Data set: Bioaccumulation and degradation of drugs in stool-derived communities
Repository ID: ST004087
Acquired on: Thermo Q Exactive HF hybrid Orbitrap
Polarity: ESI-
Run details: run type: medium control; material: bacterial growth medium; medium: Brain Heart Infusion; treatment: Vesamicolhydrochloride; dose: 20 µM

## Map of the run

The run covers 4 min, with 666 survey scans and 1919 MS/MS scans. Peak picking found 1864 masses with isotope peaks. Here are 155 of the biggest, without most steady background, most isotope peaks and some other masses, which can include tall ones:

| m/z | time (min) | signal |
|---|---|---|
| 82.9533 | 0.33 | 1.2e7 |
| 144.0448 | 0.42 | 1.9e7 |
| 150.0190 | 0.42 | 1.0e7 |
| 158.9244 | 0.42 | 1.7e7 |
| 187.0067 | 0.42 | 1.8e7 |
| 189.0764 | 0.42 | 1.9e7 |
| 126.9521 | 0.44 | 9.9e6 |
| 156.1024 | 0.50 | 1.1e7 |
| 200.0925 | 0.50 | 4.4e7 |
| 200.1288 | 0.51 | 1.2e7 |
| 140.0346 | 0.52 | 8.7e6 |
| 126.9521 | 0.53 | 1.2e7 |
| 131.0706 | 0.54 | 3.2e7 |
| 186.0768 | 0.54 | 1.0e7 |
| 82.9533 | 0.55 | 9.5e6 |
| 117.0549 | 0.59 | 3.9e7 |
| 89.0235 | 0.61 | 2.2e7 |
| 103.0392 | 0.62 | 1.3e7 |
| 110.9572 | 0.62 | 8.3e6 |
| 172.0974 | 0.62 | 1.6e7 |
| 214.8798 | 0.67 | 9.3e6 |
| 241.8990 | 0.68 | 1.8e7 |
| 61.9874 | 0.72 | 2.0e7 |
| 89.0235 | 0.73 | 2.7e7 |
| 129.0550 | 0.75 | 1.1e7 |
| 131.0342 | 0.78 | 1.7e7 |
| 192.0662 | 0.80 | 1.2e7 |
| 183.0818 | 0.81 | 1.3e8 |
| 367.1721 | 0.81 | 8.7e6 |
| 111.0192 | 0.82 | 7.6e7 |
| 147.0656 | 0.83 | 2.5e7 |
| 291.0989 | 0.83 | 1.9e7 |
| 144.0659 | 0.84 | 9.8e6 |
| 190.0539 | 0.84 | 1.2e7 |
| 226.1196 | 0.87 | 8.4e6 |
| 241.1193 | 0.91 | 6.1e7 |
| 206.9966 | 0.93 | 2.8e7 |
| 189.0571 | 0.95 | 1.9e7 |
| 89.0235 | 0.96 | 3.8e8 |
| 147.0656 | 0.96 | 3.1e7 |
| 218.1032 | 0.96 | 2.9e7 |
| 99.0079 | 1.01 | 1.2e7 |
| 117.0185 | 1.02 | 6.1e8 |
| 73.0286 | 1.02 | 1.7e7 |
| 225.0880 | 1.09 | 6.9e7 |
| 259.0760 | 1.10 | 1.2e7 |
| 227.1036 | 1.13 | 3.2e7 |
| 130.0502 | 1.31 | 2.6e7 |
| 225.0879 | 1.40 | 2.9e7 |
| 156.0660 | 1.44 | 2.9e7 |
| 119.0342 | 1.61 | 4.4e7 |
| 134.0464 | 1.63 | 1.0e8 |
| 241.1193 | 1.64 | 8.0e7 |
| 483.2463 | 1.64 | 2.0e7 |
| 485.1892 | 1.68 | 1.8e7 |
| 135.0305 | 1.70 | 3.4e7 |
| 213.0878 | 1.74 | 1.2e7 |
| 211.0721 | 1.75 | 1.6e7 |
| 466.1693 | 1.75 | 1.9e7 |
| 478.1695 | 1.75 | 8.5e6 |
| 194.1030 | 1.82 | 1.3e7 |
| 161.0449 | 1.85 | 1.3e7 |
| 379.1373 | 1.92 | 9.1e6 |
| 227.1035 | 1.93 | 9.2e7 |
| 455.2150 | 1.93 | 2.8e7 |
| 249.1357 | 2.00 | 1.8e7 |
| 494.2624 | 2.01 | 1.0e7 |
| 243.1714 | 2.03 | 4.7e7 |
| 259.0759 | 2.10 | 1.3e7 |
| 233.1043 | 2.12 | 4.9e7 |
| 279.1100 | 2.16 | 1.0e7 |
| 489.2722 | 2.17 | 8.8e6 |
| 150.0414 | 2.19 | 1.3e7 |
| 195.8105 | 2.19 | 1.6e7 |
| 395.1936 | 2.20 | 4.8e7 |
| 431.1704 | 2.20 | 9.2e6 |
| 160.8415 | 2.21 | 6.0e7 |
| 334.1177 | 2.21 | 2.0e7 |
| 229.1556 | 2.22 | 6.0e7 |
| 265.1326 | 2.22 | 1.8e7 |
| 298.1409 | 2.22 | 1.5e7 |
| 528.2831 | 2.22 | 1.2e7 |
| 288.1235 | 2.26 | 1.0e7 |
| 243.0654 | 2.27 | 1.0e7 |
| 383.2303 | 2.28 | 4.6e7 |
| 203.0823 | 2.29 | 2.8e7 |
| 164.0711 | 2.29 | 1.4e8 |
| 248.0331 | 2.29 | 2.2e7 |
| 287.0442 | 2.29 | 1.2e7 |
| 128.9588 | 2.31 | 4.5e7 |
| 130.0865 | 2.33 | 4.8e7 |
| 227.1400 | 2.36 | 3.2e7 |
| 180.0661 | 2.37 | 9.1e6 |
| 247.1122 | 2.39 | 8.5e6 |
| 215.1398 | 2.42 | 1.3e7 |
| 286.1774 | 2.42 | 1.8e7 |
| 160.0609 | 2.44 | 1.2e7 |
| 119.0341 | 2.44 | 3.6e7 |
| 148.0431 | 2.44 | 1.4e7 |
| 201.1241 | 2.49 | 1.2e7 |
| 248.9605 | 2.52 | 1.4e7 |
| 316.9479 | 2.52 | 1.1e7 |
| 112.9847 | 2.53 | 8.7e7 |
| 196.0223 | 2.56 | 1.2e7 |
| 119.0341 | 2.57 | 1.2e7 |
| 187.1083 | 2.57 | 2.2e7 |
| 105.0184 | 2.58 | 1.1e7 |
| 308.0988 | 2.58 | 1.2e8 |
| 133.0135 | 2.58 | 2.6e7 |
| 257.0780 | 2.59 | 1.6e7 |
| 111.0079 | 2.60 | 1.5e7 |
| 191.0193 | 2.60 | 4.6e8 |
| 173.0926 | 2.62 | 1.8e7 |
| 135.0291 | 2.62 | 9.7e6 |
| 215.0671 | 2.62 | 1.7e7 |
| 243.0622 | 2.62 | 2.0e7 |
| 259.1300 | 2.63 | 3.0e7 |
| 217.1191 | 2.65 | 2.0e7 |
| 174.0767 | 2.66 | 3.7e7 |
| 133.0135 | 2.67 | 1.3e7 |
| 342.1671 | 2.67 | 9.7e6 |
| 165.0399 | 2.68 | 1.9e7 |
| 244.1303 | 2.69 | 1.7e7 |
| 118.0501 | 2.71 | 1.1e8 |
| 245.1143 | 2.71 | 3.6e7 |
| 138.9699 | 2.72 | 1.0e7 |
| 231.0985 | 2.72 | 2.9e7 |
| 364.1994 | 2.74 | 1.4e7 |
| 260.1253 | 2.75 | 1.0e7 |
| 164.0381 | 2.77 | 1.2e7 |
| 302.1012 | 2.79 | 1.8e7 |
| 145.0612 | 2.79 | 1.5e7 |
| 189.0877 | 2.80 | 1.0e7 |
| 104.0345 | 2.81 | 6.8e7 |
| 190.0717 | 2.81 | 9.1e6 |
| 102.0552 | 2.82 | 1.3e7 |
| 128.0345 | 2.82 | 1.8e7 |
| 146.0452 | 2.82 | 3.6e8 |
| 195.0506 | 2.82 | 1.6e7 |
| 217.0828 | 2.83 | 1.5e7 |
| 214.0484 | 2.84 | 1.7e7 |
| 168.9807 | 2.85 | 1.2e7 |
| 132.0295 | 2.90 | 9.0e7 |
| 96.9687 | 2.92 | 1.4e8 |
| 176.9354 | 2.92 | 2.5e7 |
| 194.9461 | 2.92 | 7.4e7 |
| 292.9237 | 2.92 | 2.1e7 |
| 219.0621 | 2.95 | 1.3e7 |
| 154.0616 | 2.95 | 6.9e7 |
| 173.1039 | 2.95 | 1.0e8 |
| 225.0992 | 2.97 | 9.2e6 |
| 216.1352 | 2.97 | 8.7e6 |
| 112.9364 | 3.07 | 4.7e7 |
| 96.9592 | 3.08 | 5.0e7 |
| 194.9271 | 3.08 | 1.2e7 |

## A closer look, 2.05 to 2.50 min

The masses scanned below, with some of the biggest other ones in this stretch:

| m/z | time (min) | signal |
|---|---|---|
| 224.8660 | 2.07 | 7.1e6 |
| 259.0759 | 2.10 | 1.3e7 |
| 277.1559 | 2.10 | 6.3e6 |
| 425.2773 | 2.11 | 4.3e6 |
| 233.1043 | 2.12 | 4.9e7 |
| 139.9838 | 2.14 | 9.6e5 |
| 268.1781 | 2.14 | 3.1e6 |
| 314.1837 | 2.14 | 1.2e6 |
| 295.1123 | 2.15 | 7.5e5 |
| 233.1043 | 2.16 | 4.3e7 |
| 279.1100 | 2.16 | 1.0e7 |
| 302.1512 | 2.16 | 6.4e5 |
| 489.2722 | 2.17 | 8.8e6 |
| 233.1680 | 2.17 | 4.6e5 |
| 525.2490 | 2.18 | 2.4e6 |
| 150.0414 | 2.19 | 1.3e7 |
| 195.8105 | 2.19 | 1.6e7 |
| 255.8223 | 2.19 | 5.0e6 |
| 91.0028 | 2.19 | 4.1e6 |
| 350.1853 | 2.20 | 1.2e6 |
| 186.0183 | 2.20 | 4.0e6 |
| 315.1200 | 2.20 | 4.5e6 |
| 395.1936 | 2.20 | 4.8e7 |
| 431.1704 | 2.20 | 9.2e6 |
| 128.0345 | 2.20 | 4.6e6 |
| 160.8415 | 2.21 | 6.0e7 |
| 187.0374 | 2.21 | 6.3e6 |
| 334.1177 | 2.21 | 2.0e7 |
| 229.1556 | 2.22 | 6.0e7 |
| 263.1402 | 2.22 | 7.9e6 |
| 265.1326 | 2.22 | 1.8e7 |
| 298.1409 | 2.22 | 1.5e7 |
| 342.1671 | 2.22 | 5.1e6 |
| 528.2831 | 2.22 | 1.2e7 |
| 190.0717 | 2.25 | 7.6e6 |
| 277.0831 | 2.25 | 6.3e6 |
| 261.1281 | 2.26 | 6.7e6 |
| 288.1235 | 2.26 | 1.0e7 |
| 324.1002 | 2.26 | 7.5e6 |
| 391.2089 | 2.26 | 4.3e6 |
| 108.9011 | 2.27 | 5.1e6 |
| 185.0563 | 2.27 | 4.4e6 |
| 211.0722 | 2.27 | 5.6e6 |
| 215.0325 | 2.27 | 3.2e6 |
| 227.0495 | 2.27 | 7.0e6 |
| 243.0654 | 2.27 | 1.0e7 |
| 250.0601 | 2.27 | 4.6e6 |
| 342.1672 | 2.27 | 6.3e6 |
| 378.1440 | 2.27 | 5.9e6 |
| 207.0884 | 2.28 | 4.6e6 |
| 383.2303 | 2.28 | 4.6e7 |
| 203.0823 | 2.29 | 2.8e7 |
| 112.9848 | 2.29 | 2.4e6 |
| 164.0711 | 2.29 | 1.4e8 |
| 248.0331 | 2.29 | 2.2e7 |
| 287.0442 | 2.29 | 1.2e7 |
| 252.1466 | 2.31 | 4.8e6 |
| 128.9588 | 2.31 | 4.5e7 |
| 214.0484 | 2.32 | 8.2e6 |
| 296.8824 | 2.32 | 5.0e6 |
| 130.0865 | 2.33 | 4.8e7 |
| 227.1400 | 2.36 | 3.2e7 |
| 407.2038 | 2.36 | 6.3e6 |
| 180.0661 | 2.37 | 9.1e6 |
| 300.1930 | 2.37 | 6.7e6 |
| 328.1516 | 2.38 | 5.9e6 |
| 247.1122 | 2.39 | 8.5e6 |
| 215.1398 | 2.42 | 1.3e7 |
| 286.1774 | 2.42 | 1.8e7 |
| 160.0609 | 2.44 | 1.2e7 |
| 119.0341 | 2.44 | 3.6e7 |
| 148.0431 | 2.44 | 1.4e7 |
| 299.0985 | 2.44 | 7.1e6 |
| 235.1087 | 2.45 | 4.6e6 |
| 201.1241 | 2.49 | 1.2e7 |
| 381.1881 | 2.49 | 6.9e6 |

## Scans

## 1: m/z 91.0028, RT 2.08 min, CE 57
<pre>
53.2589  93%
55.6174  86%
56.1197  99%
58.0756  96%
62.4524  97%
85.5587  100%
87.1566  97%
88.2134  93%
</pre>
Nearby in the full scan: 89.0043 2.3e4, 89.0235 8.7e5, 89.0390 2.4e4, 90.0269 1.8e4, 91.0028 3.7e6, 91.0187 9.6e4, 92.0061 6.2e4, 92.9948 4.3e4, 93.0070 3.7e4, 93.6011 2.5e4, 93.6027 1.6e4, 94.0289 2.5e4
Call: Likely inorganic or metal-containing ion. A better scan would help confirm this.

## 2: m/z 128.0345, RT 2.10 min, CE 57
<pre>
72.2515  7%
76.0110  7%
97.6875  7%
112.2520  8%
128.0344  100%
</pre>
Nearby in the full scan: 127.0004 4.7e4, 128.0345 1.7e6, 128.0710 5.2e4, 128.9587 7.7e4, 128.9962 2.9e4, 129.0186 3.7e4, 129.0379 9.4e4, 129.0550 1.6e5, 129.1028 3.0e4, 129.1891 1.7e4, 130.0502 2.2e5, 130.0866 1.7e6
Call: Ion formula C5H6NO3-; adduct and structure open. A better scan would help confirm this.

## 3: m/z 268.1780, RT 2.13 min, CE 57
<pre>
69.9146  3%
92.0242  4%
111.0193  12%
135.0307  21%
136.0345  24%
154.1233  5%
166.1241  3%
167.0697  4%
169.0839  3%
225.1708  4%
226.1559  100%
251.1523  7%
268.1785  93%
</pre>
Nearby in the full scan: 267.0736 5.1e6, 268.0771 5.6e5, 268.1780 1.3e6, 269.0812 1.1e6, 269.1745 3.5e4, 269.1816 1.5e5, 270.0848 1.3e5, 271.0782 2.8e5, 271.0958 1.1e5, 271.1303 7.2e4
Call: C12H22N5O2-; most likely C12H23N5O2 as [M-H]-. No structure assigned. Likely class: Carboxylic acids and derivatives.
Annotated peaks:
  92.0242 C4H2N3-
  111.0193 C4H3N2O2-
  135.0307 C5H3N4O-
  154.1233 C9H16NO-
  225.1708 C11H21N4O- (loss of HNCO)
  226.1559 C11H20N3O2- (loss of CH2N2)
  268.1785 C12H22N5O2- (precursor)
Chance of each structure for C12H23N5O2 [M-H]-:
  0.31 cyclo(L-Leu-Arg), CC(C)CC1NC(=O)C(CCCNC(=N)N)NC1=O
  0.04 CCC(C)C1NC(=O)C(CCCNC(=N)N)NC1=O (in silico)
  0.65 none of these

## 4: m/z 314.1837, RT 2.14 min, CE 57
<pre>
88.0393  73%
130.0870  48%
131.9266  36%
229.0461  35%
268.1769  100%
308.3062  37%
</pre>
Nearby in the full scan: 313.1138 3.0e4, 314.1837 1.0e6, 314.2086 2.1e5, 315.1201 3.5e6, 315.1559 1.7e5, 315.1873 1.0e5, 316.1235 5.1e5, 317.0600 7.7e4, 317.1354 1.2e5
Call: Comes out with scan 3, and the two masses fit one molecule, C12H23N5O2, as [M-H]- there and [M+HCOO]- here. The ion is then C13H24N5O4-.
Annotated peaks:
  88.0393 C3H6NO2-
  130.0870 C6H12NO2-
  268.1769 C12H22N5O2- (loss of CH2O2)

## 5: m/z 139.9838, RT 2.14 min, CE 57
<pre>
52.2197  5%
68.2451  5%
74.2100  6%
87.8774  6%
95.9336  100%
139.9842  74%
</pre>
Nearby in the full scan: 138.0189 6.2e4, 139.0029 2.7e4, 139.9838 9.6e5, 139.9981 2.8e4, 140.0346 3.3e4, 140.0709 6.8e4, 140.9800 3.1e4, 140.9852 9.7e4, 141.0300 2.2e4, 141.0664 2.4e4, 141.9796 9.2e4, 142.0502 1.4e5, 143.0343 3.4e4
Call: C2H6NO2S2-; most likely C2H7NO2S2 as [M-H]-. No structure assigned. A better scan would help confirm this.
Chance of each structure for C2H7NO2S2 [M-H]-:
  0.46 [hydroxysulfonothioyl(methyl)amino]methane, CN(C)S(=O)(O)=S
  0.11 Thiotaurine, NCCS(=O)(O)=S
  0.04 (hydroxysulfonothioylamino)ethane, CCNS(=O)(O)=S
  0.39 none of these

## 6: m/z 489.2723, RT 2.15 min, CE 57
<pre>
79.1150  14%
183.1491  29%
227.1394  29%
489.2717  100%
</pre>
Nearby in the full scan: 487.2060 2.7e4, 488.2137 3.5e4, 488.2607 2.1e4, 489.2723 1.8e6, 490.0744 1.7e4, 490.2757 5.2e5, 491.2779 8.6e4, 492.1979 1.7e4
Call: Best ion formula, uncertain: C25H37N4O6-.
Annotated peaks:
  183.1491 C10H19N2O-
  227.1394 C11H19N2O3-
  489.2717 C25H37N4O6- (precursor)
Chance of each structure for C25H38N4O6 [M-H]-:
  0.40 tyrosyl-l-valyl-l-prolyl-l-leucine, CC(C)CC(NC(=O)C1CCCN1C(=O)C(NC(=O)C(N)Cc1ccc(O)cc1)C(C)C)C(=O)O
  0.60 none of these

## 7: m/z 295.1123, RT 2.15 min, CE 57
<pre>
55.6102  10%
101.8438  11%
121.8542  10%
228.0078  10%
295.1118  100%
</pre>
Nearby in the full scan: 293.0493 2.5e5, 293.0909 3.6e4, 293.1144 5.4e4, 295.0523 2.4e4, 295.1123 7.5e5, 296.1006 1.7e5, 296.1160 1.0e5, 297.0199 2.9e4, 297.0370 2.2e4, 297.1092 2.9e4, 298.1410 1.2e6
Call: Best ion formula, uncertain: C14H19N2O3S-. A better scan would help confirm this.

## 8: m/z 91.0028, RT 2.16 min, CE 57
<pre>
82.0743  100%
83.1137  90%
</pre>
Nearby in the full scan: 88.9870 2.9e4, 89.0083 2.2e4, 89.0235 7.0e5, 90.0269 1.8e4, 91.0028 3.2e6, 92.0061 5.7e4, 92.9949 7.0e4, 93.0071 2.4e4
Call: Likely inorganic or metal-containing ion. A better scan would help confirm this.

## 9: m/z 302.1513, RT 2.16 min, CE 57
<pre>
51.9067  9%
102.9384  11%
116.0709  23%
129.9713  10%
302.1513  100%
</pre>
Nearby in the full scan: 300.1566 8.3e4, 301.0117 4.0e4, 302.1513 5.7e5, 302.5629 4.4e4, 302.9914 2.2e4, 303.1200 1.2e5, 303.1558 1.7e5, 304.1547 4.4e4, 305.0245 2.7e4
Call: Ion formula C16H20N3O3-; adduct and structure open. A better scan would help confirm this.

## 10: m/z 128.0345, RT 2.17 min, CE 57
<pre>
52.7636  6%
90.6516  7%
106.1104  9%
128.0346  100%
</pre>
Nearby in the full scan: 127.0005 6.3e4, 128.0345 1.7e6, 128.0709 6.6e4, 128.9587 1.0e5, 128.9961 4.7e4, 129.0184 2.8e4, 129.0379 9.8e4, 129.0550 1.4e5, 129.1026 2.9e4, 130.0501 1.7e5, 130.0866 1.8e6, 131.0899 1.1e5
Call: Ion formula C5H6NO3-; adduct and structure open. A better scan would help confirm this.

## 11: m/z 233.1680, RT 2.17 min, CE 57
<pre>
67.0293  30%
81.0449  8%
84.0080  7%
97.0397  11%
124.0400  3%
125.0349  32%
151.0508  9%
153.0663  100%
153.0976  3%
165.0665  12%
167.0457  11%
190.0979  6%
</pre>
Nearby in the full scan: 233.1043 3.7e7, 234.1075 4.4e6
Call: No confident match or formula. The spectrum may be mixed.

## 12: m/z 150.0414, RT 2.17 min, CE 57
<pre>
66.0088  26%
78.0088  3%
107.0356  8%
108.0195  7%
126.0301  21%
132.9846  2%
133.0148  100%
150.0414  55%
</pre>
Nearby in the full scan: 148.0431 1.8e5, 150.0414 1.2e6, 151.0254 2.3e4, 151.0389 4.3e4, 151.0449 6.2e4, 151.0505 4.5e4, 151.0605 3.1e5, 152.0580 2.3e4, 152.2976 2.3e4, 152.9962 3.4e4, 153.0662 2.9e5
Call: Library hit: guanine; C5H5N5O; [M-H]-; Nc1nc2nc[nH]c2c(=O)[nH]1. Class: Organoheterocyclic compounds > Imidazopyrimidines.
Annotated peaks:
  78.0088 C3N3- (loss of C2H4N2O)
  107.0356 C4H3N4- (loss of HNCO)
  108.0195 C4H2N3O- (loss of CH2N2)
  150.0414 C5H4N5O- (precursor)

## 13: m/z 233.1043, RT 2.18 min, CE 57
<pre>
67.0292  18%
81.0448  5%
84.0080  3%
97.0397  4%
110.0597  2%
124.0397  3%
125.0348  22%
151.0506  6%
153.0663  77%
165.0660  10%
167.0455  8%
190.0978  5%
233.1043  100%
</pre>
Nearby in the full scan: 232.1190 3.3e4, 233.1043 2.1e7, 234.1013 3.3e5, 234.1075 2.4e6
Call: Neutral formula C11H14N4O2 ([M-H]-); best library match Cyclo(his-pro), SMILES O=C1NC(Cc2cnc[nH]2)C(=O)N2CCCC12. Belongs to Organic acids and derivatives / Carboxylic acids and derivatives.
Annotated peaks:
  67.0292 C3H3N2-
  81.0448 C4H5N2- (*Cc1cnc[nH]1)
  84.0080 C3H2NO2-
  97.0397 C4H5N2O-
  124.0397 C6H6NO2-
  125.0348 C5H5N2O2-
  151.0506 C7H7N2O2- (*C1NC(=O)C2CCCN2C1=O)
  153.0663 C7H9N2O2- (*C1NC(=O)C2CCCN2C1=O)
  165.0660 C8H9N2O2- (*CC1NC(=O)C2CCCN2C1=O)
  190.0978 C10H12N3O- (loss of HNCO)
  233.1043 C11H13N4O2- (precursor)

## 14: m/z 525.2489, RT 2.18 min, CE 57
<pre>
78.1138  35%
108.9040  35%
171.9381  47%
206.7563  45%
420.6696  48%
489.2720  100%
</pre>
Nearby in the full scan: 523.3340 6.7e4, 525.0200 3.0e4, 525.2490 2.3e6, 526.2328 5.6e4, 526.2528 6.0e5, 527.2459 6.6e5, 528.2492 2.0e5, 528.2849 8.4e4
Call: Best ion formula, uncertain: C25H38ClN4O6-. Another ion of the same compound would help confirm this. Much of the strong signal is not assigned to this ion.

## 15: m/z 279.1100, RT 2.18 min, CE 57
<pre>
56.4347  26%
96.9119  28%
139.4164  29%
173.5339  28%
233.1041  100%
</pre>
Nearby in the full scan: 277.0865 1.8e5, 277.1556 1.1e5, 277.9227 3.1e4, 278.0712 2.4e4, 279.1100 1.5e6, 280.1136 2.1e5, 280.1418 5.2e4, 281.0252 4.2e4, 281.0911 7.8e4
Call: Appears at about the same time as scan 13, and the two masses fit one molecule, C11H14N4O2, as [M-H]- there and [M+HCOO]- here. The ion is then C12H15N4O4-.

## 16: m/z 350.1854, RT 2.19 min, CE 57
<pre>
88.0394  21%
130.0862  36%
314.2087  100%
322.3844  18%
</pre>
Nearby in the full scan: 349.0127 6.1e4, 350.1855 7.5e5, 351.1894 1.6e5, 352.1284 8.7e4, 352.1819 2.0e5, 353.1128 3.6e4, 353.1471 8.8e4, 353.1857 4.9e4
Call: C15H29ClN3O4-; most likely C15H29N3O4 as [M+Cl]-. No structure assigned.
Annotated peaks:
  88.0394 C3H6NO2-
  130.0862 C6H12NO2-
  314.2087 C15H28N3O4- (loss of HCl)
Chance of each structure for C15H29N3O4 [M+Cl]-:
  0.10 Leu-Leu-Ala, CC(C)CC(N)C(=O)NC(CC(C)C)C(=O)NC(C)C(=O)O
  0.08 Ile-Ile-Ala, CCC(C)C(N)C(=O)NC(C(=O)NC(C)C(=O)O)C(C)CC
  0.05 Leu-Ile-Ala, CCC(C)C(NC(=O)C(N)CC(C)C)C(=O)NC(C)C(=O)O
  0.04 Ile-Leu-Ala, CCC(C)C(N)C(=O)NC(CC(C)C)C(=O)NC(C)C(=O)O
  0.04 Ile-Ala-Leu, CCC(C)C(N)C(=O)NC(C)C(=O)NC(CC(C)C)C(=O)O
  0.69 none of these

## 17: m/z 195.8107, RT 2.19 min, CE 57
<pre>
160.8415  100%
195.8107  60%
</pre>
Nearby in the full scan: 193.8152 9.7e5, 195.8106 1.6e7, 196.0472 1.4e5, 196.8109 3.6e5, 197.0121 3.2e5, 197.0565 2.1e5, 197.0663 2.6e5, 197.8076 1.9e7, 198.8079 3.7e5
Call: Likely inorganic or metal-containing ion.

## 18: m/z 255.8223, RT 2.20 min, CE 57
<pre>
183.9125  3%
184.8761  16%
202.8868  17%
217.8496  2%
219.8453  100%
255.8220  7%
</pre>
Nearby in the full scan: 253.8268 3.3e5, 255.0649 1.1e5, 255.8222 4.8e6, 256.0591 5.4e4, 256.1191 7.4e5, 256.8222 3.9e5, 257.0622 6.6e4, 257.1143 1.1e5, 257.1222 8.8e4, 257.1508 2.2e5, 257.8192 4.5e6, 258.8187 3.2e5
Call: Likely inorganic or metal-containing ion.

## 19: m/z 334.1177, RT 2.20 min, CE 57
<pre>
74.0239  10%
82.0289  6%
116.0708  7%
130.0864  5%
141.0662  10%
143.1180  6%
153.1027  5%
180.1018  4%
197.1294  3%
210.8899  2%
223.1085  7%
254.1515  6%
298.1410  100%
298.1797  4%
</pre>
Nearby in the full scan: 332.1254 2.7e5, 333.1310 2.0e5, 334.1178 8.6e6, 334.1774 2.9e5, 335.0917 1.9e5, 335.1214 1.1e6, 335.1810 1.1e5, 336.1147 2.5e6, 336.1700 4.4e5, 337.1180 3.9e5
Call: C13H21ClN3O5-; most likely C13H21N3O5 as [M+Cl]-. No structure assigned.
Annotated peaks:
  74.0239 C2H4NO2-
  82.0289 C4H4NO-
  116.0708 C5H10NO2-
  130.0864 C6H12NO2-
  141.0662 C6H9N2O2-
  143.1180 C7H15N2O-
  153.1027 C8H13N2O-
  180.1018 C10H14NO2-
  254.1515 C12H20N3O3- (loss of CHClO2)
  298.1410 C13H20N3O5- (loss of HCl)
Chance of each structure for C13H21N3O5 [M+Cl]-:
  0.14 CC(C)CC(NC(=O)C1CCC(=O)N1)C(=O)NCC(=O)O (in silico)
  0.05 CCC(C)C(NC(=O)C1CCC(=O)N1)C(=O)NCC(=O)O (in silico)
  0.81 none of these

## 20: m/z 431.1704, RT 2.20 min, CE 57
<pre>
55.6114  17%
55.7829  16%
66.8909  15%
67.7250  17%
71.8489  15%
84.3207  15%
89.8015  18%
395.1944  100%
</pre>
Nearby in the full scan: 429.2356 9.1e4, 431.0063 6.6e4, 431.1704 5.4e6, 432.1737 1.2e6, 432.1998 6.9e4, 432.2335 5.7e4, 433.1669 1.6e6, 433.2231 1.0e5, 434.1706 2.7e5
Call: Ion formula C18H28ClN4O6-; adduct and structure open. Another ion of the same compound would help confirm this. Much of the strong signal is not assigned to this ion.

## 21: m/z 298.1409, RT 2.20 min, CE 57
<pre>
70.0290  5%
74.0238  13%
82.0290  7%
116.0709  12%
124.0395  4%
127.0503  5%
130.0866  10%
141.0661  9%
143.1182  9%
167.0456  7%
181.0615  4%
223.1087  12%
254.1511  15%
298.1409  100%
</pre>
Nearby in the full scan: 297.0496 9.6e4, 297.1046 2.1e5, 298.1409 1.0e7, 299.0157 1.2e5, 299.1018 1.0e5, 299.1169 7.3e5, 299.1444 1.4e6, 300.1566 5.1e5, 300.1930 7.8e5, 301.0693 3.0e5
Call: Comes out with scan 19, and together they fit one molecule, C13H21N3O5, as [M+Cl]- there and [M-H]- here. So this ion is probably C13H20N3O5-.
Annotated peaks:
  70.0290 C3H4NO-
  74.0238 C2H4NO2-
  82.0290 C4H4NO-
  116.0709 C5H10NO2-
  124.0395 C6H6NO2-
  127.0503 C5H7N2O2-
  130.0866 C6H12NO2-
  141.0661 C6H9N2O2-
  143.1182 C7H15N2O-
  167.0456 C7H7N2O3-
  181.0615 C8H9N2O3-
  223.1087 C11H15N2O3- (loss of C2H5NO2)
  254.1511 C12H20N3O3- (loss of CO2)
  298.1409 C13H20N3O5- (precursor)

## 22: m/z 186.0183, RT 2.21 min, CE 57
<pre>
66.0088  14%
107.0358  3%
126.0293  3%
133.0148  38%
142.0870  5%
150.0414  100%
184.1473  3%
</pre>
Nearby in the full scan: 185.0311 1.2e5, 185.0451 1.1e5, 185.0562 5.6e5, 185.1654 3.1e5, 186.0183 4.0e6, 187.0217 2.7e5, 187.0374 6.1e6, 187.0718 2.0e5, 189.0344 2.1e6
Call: Elutes with scan 12, and the two masses fit one molecule, C5H5N5O, as [M-H]- there and [M+Cl]- here. [M+Cl]- of C5H5N5O, probably guanine, Nc1nc(O)c2[nH]cnc2n1.
Annotated peaks:
  150.0414 C5H4N5O- (loss of HCl)
Chance of each structure for C5H5N5O [M+Cl]-:
  0.86 guanine, Nc1nc(O)c2[nH]cnc2n1
  0.14 none of these

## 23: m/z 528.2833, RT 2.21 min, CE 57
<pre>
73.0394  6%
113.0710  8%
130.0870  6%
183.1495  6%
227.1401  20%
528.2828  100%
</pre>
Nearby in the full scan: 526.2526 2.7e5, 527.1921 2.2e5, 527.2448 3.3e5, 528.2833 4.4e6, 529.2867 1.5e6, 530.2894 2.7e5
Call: C27H38N5O6-; most likely C27H39N5O6 as [M-H]-. No structure assigned. Likely class: Polypeptides. A better scan would help confirm this.
Annotated peaks:
  73.0394 C2H5N2O-
  113.0710 C5H9N2O-
  130.0870 C6H12NO2-
  183.1495 C10H19N2O-
  227.1401 C11H19N2O3-
  528.2828 C27H38N5O6- (precursor)
Chance of each structure for C27H39N5O6 [M-H]-:
  0.15 CC(C)CC(NC(=O)C1CCCN1C(=O)C(Cc1ccccc1)NC(=O)C1CCCN1C(=O)CN)C(=O)O
  0.08 CCC(C)C(NC(=O)C1CCCN1C(=O)C(Cc1ccccc1)NC(=O)C1CCCN1C(=O)CN)C(=O)O
  0.77 none of these

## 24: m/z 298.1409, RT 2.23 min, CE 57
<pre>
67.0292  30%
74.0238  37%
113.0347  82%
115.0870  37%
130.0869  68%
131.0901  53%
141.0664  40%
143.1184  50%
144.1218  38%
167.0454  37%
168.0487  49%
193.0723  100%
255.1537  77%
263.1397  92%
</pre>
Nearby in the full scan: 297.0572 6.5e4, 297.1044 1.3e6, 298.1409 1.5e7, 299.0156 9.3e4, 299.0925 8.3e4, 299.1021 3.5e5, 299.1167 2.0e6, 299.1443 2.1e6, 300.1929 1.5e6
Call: Elutes with scan 19, and the two masses fit one molecule, C13H21N3O5, as [M+Cl]- there and [M-H]- here. So this ion is probably C13H20N3O5-.
Annotated peaks:
  67.0292 C3H3N2-
  74.0238 C2H4NO2-
  113.0347 C4H5N2O2-
  115.0870 C5H11N2O-
  130.0869 C6H12NO2-
  141.0664 C6H9N2O2-
  143.1184 C7H15N2O-
  167.0454 C7H7N2O3-

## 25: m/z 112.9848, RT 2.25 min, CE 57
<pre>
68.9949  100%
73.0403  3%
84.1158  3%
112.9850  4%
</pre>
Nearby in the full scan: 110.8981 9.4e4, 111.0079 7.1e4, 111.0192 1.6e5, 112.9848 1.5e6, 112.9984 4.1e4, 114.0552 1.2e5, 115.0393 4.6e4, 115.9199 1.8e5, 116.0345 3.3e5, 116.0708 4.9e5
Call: [M-H]- of C2HF3O2; best candidate, uncertain: Trifluoroacetic acid, O=C(O)C(F)(F)F.
Annotated peaks:
  68.9949 CF3- (loss of CO2)
  112.9850 C2F3O2- (precursor)
Chance of each structure for C2HF3O2 [M-H]-:
  0.60 Trifluoroacetic acid, O=C(O)C(F)(F)F
  0.40 none of these

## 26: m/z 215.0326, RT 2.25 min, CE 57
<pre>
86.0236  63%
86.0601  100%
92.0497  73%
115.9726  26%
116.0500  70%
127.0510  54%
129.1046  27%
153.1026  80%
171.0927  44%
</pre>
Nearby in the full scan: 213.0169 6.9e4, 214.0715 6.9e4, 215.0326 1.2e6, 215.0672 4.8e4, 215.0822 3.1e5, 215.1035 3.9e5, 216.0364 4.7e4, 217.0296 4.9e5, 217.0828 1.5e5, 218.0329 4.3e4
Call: Best ion formula, uncertain: C10H8NaO4-. Another ion of the same compound would help confirm this. Much of the strong signal is not assigned to this ion.

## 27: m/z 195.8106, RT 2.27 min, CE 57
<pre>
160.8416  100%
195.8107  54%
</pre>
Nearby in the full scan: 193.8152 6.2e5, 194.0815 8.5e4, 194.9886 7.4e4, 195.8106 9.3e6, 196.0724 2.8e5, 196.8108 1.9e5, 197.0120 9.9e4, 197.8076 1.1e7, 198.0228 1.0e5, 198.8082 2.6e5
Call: Likely inorganic or metal-containing ion.

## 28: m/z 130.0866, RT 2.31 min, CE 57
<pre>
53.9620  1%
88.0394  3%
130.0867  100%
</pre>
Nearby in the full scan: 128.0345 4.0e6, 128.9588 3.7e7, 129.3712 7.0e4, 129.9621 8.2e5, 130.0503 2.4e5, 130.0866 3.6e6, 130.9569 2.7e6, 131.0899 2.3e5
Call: C6H12NO2-; most likely C6H13NO2 as [M-H]-. No structure assigned. A better scan would help confirm this.
Annotated peaks:
  88.0394 C3H6NO2- (loss of C3H6)
  130.0867 C6H12NO2- (precursor)
Chance of each structure for C6H13NO2 [M-H]-:
  0.32 Leucine, CC(C)CC(N)C(=O)O
  0.08 2-(propan-2-ylamino)propanoic acid, CC(C)NC(C)C(=O)O
  0.06 1-(ethylamino)-2-methylprop-2-ene-1,1-diol, C=C(C)C(O)(O)NCC
  0.54 none of these

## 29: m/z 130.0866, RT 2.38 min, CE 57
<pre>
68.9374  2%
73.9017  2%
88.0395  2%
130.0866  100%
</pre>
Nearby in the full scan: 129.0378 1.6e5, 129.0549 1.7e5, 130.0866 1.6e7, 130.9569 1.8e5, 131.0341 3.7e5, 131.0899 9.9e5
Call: Best ion formula, uncertain: C6H12NO2-.

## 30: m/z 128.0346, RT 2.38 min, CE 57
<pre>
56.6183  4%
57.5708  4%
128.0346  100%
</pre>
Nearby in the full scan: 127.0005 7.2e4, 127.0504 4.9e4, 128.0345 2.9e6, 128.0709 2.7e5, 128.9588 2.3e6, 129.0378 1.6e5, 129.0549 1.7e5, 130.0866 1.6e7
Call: Best ion formula, uncertain: C5H6NO3-. A better scan would help confirm this.

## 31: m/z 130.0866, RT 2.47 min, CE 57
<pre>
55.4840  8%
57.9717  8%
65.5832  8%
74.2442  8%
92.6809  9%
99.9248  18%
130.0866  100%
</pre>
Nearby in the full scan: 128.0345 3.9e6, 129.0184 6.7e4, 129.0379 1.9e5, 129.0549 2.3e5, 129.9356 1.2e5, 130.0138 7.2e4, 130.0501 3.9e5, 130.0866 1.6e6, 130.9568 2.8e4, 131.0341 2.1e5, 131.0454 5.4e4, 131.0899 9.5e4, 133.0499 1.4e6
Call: Best ion formula, uncertain: C6H12NO2-. A better scan would help confirm this.

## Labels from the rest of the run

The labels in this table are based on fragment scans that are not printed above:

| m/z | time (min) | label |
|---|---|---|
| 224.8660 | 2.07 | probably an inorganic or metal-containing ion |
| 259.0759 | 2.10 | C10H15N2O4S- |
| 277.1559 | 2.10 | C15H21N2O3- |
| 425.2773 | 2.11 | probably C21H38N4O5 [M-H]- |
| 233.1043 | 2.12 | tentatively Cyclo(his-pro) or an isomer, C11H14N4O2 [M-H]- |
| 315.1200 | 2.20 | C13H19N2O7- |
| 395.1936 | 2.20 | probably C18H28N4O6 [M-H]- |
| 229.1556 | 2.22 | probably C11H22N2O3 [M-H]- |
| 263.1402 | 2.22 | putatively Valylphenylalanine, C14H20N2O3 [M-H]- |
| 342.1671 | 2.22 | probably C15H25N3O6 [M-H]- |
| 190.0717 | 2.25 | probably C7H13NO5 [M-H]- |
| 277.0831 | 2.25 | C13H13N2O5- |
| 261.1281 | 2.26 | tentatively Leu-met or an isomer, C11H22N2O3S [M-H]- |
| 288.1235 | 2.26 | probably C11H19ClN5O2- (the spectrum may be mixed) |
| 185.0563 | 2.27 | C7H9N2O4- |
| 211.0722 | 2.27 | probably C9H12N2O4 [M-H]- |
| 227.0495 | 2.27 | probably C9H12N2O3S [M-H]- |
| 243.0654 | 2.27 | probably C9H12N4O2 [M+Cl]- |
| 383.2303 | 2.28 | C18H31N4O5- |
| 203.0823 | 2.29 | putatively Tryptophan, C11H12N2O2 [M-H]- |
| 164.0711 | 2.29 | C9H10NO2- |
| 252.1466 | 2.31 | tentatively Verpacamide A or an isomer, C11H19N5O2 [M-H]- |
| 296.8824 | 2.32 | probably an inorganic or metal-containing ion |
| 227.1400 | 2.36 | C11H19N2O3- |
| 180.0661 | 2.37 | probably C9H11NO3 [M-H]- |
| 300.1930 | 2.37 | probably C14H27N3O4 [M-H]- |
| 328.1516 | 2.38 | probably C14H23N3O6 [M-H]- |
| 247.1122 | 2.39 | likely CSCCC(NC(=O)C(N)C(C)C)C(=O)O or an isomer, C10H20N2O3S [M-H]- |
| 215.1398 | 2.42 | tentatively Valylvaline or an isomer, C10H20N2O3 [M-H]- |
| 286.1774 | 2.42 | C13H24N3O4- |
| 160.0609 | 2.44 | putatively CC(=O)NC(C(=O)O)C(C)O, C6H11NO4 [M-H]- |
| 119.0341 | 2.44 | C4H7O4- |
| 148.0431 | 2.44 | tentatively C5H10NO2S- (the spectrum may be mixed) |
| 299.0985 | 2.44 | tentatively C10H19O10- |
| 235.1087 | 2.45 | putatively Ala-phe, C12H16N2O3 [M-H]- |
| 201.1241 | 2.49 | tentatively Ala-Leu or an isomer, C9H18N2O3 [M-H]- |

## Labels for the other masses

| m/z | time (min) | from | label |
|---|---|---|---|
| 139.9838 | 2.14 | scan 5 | probably C2H7NO2S2 [M-H]- |
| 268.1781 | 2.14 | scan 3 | probably C12H23N5O2 [M-H]- |
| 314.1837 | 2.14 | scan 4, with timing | probably [M+HCOO]- of the molecule that gives 268.1781 (C12H23N5O2) |
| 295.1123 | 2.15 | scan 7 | tentatively C14H19N2O3S- |
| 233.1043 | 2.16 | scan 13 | putatively Cyclo(his-pro), C11H14N4O2 [M-H]- |
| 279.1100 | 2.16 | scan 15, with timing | probably [M+HCOO]- of the molecule that gives 233.1043 (putatively Cyclo(his-pro)) |
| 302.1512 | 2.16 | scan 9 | probably C16H20N3O3- |
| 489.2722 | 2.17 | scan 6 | tentatively C25H37N4O6- |
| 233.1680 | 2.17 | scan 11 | not assigned |
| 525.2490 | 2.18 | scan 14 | tentatively C25H38ClN4O6- (the spectrum may be mixed) |
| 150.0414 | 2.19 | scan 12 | putatively guanine, C5H5N5O [M-H]- |
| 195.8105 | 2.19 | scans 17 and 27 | probably an inorganic or metal-containing ion |
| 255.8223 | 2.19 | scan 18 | probably an inorganic or metal-containing ion |
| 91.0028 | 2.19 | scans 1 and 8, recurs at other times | probably an inorganic or metal-containing ion (perhaps background, or a peak's tail) |
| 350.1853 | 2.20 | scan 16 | probably C15H29N3O4 [M+Cl]- |
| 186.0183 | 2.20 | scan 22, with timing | probably [M+Cl]- of the molecule that gives 150.0414 (putatively guanine) |
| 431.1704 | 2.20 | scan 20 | probably C18H28ClN4O6- (the spectrum may be mixed) |
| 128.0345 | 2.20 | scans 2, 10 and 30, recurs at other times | probably C5H6NO3- (perhaps background, or a peak's tail) |
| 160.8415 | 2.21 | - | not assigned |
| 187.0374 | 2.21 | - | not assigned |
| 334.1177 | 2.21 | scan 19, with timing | probably [M+Cl]- of the molecule that gives 298.1409 (C13H21N3O5) |
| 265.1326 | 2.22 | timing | probably [M+Cl]- of the molecule that gives 229.1556 (C11H22N2O3) |
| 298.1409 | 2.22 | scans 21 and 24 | probably C13H21N3O5 [M-H]- |
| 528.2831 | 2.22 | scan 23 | probably C27H39N5O6 [M-H]- |
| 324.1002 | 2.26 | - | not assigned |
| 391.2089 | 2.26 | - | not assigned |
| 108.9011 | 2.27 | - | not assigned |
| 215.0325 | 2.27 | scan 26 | tentatively C10H8NaO4- (the spectrum may be mixed) |
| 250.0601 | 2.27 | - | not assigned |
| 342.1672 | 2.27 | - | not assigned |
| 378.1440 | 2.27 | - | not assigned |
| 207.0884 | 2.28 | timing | probably [M-H]- of the molecule that gives 243.0654 (C9H12N4O2) |
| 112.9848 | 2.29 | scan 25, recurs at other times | tentatively Trifluoroacetic acid, C2HF3O2 [M-H]-, usually a lab contaminant (perhaps background, or a peak's tail) |
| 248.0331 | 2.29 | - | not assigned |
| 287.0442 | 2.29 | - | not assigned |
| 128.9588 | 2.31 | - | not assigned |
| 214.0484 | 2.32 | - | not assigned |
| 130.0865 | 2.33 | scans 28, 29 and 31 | probably C6H13NO2 [M-H]- |
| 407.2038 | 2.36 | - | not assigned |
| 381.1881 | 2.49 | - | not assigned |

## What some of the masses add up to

- At 2.14 min, 2 masses probably come from one molecule, C12H23N5O2: 268.1781 [M-H]- and 314.1837 [M+HCOO]-.
- At 2.16 min, 2 masses probably come from one molecule, putatively Cyclo(his-pro) (C11H14N4O2): 233.1043 [M-H]- and 279.1100 [M+HCOO]-.
- At 2.19 min, 2 masses probably come from one molecule, putatively guanine (C5H5N5O): 150.0414 [M-H]- and 186.0183 [M+Cl]-.
- At 2.22 min, 2 masses probably come from one molecule, C13H21N3O5: 298.1409 [M-H]- and 334.1177 [M+Cl]-.
- At 2.22 min, 2 masses probably come from one molecule, C11H22N2O3: 229.1556 [M-H]- and 265.1326 [M+Cl]-.
- At 2.27 min, 2 masses probably come from one molecule, C9H12N4O2: 243.0654 [M+Cl]- and 207.0884 [M-H]-.